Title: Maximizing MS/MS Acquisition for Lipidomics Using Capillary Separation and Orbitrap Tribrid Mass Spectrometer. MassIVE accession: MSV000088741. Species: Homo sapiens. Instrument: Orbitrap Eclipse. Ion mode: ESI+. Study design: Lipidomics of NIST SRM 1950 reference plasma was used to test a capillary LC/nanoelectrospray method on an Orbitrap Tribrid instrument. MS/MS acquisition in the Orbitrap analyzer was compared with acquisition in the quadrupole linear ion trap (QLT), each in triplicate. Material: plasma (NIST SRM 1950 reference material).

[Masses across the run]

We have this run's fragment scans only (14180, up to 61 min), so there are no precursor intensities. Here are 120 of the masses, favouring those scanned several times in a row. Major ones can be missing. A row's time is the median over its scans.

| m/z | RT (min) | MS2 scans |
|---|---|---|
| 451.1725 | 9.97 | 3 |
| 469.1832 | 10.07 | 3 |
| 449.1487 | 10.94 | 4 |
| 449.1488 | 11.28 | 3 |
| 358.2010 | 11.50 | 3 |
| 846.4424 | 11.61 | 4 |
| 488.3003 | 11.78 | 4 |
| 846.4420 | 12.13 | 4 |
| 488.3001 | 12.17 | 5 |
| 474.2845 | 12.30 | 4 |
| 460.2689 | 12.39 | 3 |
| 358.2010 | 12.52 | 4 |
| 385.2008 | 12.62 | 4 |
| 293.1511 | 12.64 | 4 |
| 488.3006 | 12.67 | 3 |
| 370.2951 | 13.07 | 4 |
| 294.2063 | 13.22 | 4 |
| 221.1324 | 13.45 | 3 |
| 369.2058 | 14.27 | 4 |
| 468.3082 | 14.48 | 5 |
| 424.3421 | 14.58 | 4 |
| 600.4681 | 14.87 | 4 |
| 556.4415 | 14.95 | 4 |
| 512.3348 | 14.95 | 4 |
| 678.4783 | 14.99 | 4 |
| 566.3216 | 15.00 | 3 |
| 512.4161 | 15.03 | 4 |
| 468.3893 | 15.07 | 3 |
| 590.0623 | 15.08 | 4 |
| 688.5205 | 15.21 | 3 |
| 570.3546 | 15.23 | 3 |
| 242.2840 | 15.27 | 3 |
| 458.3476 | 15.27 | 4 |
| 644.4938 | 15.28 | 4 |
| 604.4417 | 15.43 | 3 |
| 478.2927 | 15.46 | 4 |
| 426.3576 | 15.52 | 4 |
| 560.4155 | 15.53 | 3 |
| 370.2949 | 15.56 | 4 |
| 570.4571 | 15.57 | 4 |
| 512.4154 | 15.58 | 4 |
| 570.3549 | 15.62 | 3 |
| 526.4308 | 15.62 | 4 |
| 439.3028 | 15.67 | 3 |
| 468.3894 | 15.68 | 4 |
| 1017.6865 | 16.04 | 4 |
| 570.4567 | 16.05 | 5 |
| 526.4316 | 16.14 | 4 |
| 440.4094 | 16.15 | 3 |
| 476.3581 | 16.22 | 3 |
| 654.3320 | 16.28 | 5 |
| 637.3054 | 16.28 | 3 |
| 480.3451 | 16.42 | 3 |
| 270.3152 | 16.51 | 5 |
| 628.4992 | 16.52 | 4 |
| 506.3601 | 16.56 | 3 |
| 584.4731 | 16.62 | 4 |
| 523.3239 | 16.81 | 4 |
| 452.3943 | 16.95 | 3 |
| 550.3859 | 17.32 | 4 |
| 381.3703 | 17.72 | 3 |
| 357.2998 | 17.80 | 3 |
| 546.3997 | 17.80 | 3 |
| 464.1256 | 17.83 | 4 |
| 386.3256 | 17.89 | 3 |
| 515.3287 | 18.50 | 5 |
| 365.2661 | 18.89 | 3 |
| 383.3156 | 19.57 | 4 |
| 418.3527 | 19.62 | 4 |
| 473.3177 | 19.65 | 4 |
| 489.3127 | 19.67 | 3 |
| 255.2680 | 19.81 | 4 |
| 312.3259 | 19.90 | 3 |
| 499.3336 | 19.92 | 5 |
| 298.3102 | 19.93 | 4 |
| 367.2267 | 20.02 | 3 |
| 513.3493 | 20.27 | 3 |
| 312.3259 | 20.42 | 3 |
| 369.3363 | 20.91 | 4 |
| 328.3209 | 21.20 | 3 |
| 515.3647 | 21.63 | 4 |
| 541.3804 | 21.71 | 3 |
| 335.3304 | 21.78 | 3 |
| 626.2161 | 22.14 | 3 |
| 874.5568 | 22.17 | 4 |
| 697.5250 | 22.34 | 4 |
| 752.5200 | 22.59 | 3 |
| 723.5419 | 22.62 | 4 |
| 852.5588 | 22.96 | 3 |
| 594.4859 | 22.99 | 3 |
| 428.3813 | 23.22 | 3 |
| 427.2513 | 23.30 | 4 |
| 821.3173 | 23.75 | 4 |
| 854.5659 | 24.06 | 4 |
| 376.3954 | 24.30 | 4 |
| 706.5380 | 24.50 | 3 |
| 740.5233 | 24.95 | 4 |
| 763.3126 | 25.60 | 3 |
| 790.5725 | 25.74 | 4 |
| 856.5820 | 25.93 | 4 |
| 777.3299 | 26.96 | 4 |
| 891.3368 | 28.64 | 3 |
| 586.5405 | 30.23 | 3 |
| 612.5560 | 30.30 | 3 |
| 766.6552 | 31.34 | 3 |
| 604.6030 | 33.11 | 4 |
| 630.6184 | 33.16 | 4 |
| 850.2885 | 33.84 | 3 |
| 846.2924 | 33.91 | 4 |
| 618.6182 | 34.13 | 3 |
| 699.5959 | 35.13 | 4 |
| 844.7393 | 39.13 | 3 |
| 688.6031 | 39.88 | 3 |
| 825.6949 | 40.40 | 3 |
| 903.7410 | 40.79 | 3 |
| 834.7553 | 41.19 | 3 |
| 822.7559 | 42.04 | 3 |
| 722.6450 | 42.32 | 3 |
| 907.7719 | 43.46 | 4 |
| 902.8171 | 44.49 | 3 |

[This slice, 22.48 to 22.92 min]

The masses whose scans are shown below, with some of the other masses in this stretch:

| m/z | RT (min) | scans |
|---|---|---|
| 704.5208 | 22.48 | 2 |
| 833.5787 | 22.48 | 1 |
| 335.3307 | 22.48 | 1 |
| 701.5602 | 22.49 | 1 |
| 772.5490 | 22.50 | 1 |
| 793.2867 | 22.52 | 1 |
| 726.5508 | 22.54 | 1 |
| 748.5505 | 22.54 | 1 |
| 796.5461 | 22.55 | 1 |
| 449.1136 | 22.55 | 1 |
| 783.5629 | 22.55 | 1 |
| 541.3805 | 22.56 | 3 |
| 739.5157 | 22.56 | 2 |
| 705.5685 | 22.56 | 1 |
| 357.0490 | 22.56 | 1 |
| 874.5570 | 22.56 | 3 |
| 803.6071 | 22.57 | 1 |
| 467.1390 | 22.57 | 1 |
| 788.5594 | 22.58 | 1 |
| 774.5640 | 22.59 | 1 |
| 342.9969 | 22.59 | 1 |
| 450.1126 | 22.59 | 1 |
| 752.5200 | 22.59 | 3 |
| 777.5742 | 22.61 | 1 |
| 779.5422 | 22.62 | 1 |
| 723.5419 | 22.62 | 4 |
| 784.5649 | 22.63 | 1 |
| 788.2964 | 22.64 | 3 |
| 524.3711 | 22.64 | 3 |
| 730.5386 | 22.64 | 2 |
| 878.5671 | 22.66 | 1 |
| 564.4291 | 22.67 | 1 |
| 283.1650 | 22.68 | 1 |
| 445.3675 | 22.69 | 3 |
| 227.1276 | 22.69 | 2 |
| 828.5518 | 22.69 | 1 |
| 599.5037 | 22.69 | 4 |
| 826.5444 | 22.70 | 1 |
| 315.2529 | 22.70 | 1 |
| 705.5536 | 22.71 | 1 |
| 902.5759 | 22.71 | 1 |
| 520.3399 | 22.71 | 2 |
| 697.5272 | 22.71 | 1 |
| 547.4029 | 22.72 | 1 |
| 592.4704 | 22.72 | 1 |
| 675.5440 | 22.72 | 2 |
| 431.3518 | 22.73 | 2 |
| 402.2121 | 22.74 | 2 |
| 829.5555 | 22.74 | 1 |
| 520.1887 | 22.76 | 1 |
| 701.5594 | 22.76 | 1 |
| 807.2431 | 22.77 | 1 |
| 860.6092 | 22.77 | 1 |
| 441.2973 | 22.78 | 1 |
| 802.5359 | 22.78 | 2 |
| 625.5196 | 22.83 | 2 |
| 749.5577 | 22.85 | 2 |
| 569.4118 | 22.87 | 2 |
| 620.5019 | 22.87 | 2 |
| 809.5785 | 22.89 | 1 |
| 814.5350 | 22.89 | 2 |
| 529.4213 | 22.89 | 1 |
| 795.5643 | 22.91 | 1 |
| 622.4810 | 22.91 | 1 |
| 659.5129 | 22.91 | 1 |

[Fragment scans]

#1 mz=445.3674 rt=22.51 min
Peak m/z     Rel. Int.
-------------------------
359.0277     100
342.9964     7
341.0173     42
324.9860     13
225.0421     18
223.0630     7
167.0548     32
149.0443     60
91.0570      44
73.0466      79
Likely siloxane background ion. Estimated probability 0.95.

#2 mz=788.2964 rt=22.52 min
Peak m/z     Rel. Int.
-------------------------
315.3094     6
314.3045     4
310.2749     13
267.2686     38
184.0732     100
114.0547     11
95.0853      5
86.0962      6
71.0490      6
By mass alone: 114.0547 C5H8NO2+, 86.0962 C5H12N+, 71.0490 C4H7O+.

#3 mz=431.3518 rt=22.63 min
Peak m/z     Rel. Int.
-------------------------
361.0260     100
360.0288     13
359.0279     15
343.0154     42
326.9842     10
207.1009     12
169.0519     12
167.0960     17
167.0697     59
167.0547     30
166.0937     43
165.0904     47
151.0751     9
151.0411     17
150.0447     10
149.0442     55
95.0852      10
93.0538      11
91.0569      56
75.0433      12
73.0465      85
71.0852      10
By mass alone: 151.0751 C9H11O2+, 149.0442 C5H9O5+, 95.0852 C7H11+, 93.0538 C3H9O3+, 75.0433 C3H7O2+, 71.0852 C5H11+.

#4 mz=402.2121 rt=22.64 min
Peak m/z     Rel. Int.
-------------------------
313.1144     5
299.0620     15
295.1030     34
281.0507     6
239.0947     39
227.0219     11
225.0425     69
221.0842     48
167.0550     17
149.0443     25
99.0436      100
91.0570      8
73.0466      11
Likely siloxane background ion. Estimated probability 0.95.

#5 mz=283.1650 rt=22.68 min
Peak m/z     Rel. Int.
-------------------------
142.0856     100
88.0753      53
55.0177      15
Best ion formula, uncertain: C14H23N2O4+. Estimated probability 0.74.
Assigned peaks:
55.0177: C3H3O+
88.0753: C4H10NO+
142.0856: C7H12NO2+

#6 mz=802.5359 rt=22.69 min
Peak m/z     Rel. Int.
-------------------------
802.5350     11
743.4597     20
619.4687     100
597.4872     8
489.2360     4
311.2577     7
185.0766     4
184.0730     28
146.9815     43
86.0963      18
Likely formula C44H78NO8P ([M+Na]+, ion C44H78NNaO8P+). Estimated probability 0.96. Likely class: Glycerophospholipids.
Assigned peaks:
86.0963: C5H12N+
146.9815: C2H5NaO4P+
311.2577: C19H35O3+
489.2360: C25H39NaO6P+
597.4872: C39H65O4+
743.4597: C41H69NaO8P+ (C3H9N lost)
802.5350: C44H78NNaO8P+ precursor

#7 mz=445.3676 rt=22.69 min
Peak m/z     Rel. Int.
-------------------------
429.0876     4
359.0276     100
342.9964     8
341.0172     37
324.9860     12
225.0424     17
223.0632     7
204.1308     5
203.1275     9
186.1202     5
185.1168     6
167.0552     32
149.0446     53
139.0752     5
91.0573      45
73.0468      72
Likely siloxane background ion. Estimated probability 0.95.

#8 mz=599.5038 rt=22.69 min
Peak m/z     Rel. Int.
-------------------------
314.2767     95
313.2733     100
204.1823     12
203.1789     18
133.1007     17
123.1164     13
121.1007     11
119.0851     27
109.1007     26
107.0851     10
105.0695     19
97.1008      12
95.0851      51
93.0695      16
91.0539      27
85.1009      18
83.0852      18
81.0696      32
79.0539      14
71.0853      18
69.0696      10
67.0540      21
Best ion formula, uncertain: C39H67O4+. Estimated probability 0.72.
Assigned peaks:
67.0540: C5H7+
69.0696: C5H9+
71.0853: C5H11+
79.0539: C6H7+
81.0696: C6H9+
83.0852: C6H11+
85.1009: C6H13+
91.0539: C7H7+
93.0695: C7H9+
95.0851: C7H11+
97.1008: C7H13+
105.0695: C8H9+
107.0851: C8H11+
109.1007: C8H13+
119.0851: C9H11+
121.1007: C9H13+
123.1164: C9H15+
133.1007: C10H13+
203.1789: C15H23+
313.2733: C19H37O3+

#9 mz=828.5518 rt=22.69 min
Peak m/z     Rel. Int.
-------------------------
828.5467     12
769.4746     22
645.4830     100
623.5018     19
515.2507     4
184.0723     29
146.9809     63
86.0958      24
Likely formula C46H80NO8P ([M+Na]+, ion C46H80NNaO8P+). Estimated probability 0.95. Likely class: Glycerophospholipids.
Assigned peaks:
86.0958: C5H12N+
146.9809: C2H5NaO4P+
515.2507: C27H41NaO6P+
623.5018: C41H67O4+
769.4746: C43H71NaO8P+ (C3H9N lost)
828.5467: C46H80NNaO8P+ precursor

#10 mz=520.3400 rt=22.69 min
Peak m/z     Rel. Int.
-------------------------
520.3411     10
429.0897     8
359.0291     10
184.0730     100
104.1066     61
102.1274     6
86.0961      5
Lipid: LPC 18:2 (C26H50NO7P, [M+H]+).
Assigned peaks:
86.0961: C5H12N+
102.1274: C6H16N+
104.1066: C5H14NO+
184.0730: C5H15NO4P+
520.3411: C26H51NO7P+ precursor

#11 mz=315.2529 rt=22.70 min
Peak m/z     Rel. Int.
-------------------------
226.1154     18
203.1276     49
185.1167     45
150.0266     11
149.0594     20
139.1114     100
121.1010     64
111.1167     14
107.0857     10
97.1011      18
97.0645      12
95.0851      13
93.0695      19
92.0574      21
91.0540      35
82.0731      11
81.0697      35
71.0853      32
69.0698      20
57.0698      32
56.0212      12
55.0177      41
C18H34O4, [M+H]+: Dibutyl sebacate or an isomer (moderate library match). C(CCCCCCCC(=O)OCCCC)C(=O)OCCCC. (Fatty Acyls).
Assigned peaks:
55.0177: C3H3O+
57.0698: C4H9+
69.0698: C5H9+
81.0697: C6H9+
91.0540: C7H7+
93.0695: C7H9+
95.0851: C7H11+
97.0645: C6H9O+
97.1011: C7H13+
107.0857: C8H11+
111.1167: C8H15+
121.1010: C9H13+
139.1114: C9H15O+
185.1167: C10H17O3+
203.1276: C10H19O4+

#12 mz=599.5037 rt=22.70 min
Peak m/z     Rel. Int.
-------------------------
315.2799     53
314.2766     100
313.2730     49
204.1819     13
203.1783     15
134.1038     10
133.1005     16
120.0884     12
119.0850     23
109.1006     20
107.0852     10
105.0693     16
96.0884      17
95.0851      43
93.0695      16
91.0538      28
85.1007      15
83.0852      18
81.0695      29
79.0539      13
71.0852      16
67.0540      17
Best ion formula, uncertain: C39H67O4+. Estimated probability 0.66.
Assigned peaks:
67.0540: C5H7+
71.0852: C5H11+
79.0539: C6H7+
81.0695: C6H9+
83.0852: C6H11+
85.1007: C6H13+
91.0538: C7H7+
93.0695: C7H9+
95.0851: C7H11+
105.0693: C8H9+
107.0852: C8H11+
109.1006: C8H13+
119.0850: C9H11+
133.1005: C10H13+
203.1783: C15H23+
313.2730: C19H37O3+

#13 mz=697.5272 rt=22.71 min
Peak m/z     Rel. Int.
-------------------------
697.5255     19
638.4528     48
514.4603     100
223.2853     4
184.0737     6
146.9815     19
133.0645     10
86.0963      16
[M+Na]+ of SM 32:1;O2, C37H75N2O6P. Estimated probability 0.94.
Assigned peaks:
86.0963: C5H12N+
133.0645: C9H9O+
146.9815: C2H5NaO4P+
514.4603: C34H60NO2+
697.5255: C37H75N2NaO6P+ precursor

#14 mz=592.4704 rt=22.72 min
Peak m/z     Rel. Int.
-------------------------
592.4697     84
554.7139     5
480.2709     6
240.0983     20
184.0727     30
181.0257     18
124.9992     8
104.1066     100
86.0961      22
[M+H]+ of C32H66NO6P. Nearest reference: LPC O-24:1; the fit is partial. (ether lysophosphatidylcholine).
Assigned peaks:
86.0961: C5H12N+
104.1066: C5H14NO+
124.9992: C2H6O4P+
181.0257: C5H10O5P+
184.0727: C5H15NO4P+
592.4697: C32H67NO6P+ precursor

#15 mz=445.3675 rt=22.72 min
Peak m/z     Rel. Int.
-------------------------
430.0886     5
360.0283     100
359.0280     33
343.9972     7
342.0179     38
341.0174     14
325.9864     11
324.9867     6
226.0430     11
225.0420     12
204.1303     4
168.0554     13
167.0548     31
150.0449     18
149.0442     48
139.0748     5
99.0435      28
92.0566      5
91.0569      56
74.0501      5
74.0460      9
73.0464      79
Likely siloxane background ion. A better scan would help confirm this. Estimated probability 0.93.

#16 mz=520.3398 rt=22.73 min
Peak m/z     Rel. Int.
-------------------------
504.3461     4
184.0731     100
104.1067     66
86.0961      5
lysophosphatidylcholine; LPC 18:2; C26H50NO7P; [M+H]+. Double-bond position and branching are not determined.
Assigned peaks:
86.0961: C5H12N+
104.1067: C5H14NO+
184.0731: C5H15NO4P+

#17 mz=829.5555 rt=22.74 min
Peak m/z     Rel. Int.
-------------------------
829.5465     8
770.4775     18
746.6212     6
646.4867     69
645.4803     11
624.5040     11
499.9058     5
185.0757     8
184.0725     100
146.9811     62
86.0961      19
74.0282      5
The ion is C46H80NNaO8P+. Estimated probability 0.93. Likely class: Glycerophospholipids. What was isolated is the M+1 isotope of that ion.

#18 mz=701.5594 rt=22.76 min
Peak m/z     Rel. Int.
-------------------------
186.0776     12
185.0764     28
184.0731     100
Lipid: SM 34:2;O2 (C39H77N2O6P, [M+H]+).
Assigned peaks:
184.0731: C5H15NO4P+

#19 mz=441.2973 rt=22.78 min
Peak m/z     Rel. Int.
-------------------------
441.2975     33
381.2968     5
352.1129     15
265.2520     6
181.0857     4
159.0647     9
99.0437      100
Ranked ion formulas (unconfirmed): C21H46O7P+, score 0.51; C26H42NaO4+, score 0.15. The first would be C21H45O7P as [M+H]+. If C21H46O7P+: peaks explained: 265.2520 C18H33O+, 181.0857 C10H13O3+, 159.0647 C7H11O4+, 99.0437 C5H7O2+.

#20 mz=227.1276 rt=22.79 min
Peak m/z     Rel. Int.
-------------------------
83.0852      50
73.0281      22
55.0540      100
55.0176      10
The ion is C12H19O4+. Estimated probability 1.00.
Assigned peaks:
55.0176: C3H3O+
55.0540: C4H7+
73.0281: C3H5O2+
83.0852: C6H11+

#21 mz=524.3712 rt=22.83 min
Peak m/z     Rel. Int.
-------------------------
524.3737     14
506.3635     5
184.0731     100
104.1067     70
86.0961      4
lysophosphatidylcholine; LPC 18:0; C26H54NO7P; [M+H]+.
Assigned peaks:
86.0961: C5H12N+
104.1067: C5H14NO+
184.0731: C5H15NO4P+
524.3737: C26H55NO7P+ precursor

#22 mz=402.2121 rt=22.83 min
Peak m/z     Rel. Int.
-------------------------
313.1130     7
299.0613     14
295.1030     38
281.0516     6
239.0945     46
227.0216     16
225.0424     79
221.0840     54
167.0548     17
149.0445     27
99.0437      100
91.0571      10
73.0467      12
Likely siloxane background ion. Estimated probability 0.95.

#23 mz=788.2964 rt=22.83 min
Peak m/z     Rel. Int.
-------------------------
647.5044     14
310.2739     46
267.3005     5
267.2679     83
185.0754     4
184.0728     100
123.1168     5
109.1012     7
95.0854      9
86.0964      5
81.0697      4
By mass alone: 109.1012 C8H13+, 95.0854 C7H11+, 86.0964 C5H12N+.

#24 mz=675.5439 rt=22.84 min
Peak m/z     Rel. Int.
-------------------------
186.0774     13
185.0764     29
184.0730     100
Elutes with scan 13, and together they fit one molecule, C37H75N2O6P, as [M+Na]+ there and [M+H]+ here. Lipid: SM 32:1;O2 (C37H75N2O6P, [M+H]+).
Assigned peaks:
184.0730: C5H15NO4P+

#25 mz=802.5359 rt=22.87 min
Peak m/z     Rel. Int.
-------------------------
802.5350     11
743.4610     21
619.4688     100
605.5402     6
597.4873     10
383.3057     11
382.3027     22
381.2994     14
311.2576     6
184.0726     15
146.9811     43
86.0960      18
Likely formula C44H78NO8P ([M+Na]+, ion C44H78NNaO8P+). Estimated probability 0.93. Likely class: Glycerophospholipids.
Assigned peaks:
86.0960: C5H12N+
146.9811: C2H5NaO4P+
311.2576: C19H35O3+
381.2994: C23H41O4+
597.4873: C39H65O4+
743.4610: C41H69NaO8P+ (C3H9N lost)
802.5350: C44H78NNaO8P+ precursor

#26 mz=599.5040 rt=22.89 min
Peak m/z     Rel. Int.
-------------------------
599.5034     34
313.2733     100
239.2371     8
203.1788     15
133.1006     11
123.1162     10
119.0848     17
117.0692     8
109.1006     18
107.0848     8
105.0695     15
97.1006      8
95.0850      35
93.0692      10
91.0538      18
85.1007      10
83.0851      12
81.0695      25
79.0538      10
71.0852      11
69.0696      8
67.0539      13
Best ion formula, uncertain: C39H67O4+. Estimated probability 0.84. Likely class: Glycerolipids.
Assigned peaks:
67.0539: C5H7+
69.0696: C5H9+
71.0852: C5H11+
79.0538: C6H7+
81.0695: C6H9+
83.0851: C6H11+
85.1007: C6H13+
91.0538: C7H7+
93.0692: C7H9+
95.0850: C7H11+
97.1006: C7H13+
105.0695: C8H9+
107.0848: C8H11+
109.1006: C8H13+
117.0692: C9H9+
119.0848: C9H11+
123.1162: C9H15+
133.1006: C10H13+
203.1788: C15H23+
239.2371: C16H31O+
313.2733: C19H37O3+
599.5034: C39H67O4+ precursor

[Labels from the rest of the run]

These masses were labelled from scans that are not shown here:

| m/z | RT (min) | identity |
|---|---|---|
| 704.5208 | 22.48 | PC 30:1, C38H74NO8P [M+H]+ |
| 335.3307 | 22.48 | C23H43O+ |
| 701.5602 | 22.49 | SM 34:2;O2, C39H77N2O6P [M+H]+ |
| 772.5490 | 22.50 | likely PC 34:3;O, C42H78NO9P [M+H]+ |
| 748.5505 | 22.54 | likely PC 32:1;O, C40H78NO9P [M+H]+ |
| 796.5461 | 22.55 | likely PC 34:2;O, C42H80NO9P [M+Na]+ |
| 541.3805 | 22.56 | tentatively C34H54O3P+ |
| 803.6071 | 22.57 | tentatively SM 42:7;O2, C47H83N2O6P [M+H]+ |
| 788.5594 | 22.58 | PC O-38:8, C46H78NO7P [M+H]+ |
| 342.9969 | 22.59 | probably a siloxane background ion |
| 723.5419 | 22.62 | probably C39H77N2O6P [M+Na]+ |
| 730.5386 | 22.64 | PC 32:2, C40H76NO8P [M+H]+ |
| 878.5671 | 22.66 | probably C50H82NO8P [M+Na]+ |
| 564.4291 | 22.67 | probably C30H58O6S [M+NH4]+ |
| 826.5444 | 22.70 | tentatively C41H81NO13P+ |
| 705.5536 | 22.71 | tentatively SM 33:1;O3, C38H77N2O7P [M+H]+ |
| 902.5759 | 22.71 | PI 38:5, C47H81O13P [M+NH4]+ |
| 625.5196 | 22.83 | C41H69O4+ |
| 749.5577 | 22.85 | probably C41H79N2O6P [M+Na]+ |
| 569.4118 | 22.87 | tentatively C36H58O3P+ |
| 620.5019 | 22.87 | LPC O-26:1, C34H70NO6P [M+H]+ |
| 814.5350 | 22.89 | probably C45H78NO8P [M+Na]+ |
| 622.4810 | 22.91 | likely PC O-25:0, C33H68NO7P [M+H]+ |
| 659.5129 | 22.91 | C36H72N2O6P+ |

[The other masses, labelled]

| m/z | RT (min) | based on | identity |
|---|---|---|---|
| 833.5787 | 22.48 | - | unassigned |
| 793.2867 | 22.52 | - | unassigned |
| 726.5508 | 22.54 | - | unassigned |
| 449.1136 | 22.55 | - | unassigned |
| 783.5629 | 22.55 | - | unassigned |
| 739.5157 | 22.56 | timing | probably [M+K]+ of the molecule that gives 701.5602 (SM 34:2;O2) |
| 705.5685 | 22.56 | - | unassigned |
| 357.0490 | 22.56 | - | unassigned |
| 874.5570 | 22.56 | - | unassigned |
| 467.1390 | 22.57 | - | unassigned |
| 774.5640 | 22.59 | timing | probably [M+H]+ of the molecule that gives 796.5461 (likely PC 34:2;O) |
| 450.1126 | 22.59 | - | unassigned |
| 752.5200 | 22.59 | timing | probably [M+Na]+ of the molecule that gives 730.5386 (PC 32:2) |
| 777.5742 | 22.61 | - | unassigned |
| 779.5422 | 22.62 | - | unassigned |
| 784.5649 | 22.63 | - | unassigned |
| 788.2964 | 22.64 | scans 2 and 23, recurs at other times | unassigned (perhaps background, or a peak's tail) |
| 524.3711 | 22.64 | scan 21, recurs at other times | LPC 18:0, C26H54NO7P [M+H]+ (perhaps background, or a peak's tail) |
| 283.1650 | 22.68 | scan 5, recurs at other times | tentatively C14H23N2O4+ (perhaps background, or a peak's tail) |
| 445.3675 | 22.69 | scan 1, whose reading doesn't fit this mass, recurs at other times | unassigned (perhaps background, or a peak's tail) |
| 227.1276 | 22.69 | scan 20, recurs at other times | C12H19O4+ (perhaps background, or a peak's tail) |
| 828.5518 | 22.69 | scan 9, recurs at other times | probably C46H80NO8P [M+Na]+ (perhaps background, or a peak's tail) |
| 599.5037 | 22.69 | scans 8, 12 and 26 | tentatively C39H67O4+ |
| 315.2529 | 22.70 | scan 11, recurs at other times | tentatively Dibutyl sebacate or an isomer, C18H34O4 [M+H]+, usually a lab contaminant (perhaps background, or a peak's tail) |
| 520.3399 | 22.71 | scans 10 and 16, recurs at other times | LPC 18:2, C26H50NO7P [M+H]+ (perhaps background, or a peak's tail) |
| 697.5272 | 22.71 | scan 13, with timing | probably [M+Na]+ of the molecule that gives 675.5440 (SM 32:1;O2) |
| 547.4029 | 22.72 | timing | probably [M+H]+ of the molecule that gives 564.4291 (C30H58O6S) |
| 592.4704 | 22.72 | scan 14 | tentatively LPC O-24:1 or an isomer, C32H66NO6P [M+H]+ |
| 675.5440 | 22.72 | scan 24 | SM 32:1;O2, C37H75N2O6P [M+H]+ |
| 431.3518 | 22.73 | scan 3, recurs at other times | unassigned (perhaps background, or a peak's tail) |
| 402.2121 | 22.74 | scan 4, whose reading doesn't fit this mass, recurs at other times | unassigned (perhaps background, or a peak's tail) |
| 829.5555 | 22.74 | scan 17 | perhaps an isotope peak of C46H80NNaO8P+ |
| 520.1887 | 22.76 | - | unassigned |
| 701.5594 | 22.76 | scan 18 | SM 34:2;O2, C39H77N2O6P [M+H]+ |
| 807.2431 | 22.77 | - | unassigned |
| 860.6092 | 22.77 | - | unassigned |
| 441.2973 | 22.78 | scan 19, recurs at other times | unassigned (perhaps background, or a peak's tail) |
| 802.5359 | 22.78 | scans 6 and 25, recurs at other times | probably C44H78NO8P [M+Na]+ (perhaps background, or a peak's tail) |
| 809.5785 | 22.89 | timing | probably [M+NH4]+ of the molecule that gives 814.5350 (C45H78NO8P) |
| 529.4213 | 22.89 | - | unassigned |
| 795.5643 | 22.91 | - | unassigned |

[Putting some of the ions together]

- At 22.49 min, 2 masses probably come from one molecule, SM 34:2;O2 (C39H77N2O6P): 701.5602 [M+H]+ and 739.5157 [M+K]+.
- At 22.55 min, 2 masses probably come from one molecule, likely PC 34:2;O (C42H80NO9P): 796.5461 [M+Na]+ and 774.5640 [M+H]+.
- At 22.64 min, 2 masses probably come from one molecule, PC 32:2 (C40H76NO8P): 730.5386 [M+H]+ and 752.5200 [M+Na]+.
- At 22.67 min, 2 masses probably come from one molecule, C30H58O6S: 564.4291 [M+NH4]+ and 547.4029 [M+H]+.
- At 22.72 min, 2 masses probably come from one molecule, SM 32:1;O2 (C37H75N2O6P): 675.5440 [M+H]+ and 697.5272 [M+Na]+.
- At 22.89 min, 2 masses probably come from one molecule, C45H78NO8P: 814.5350 [M+Na]+ and 809.5785 [M+NH4]+.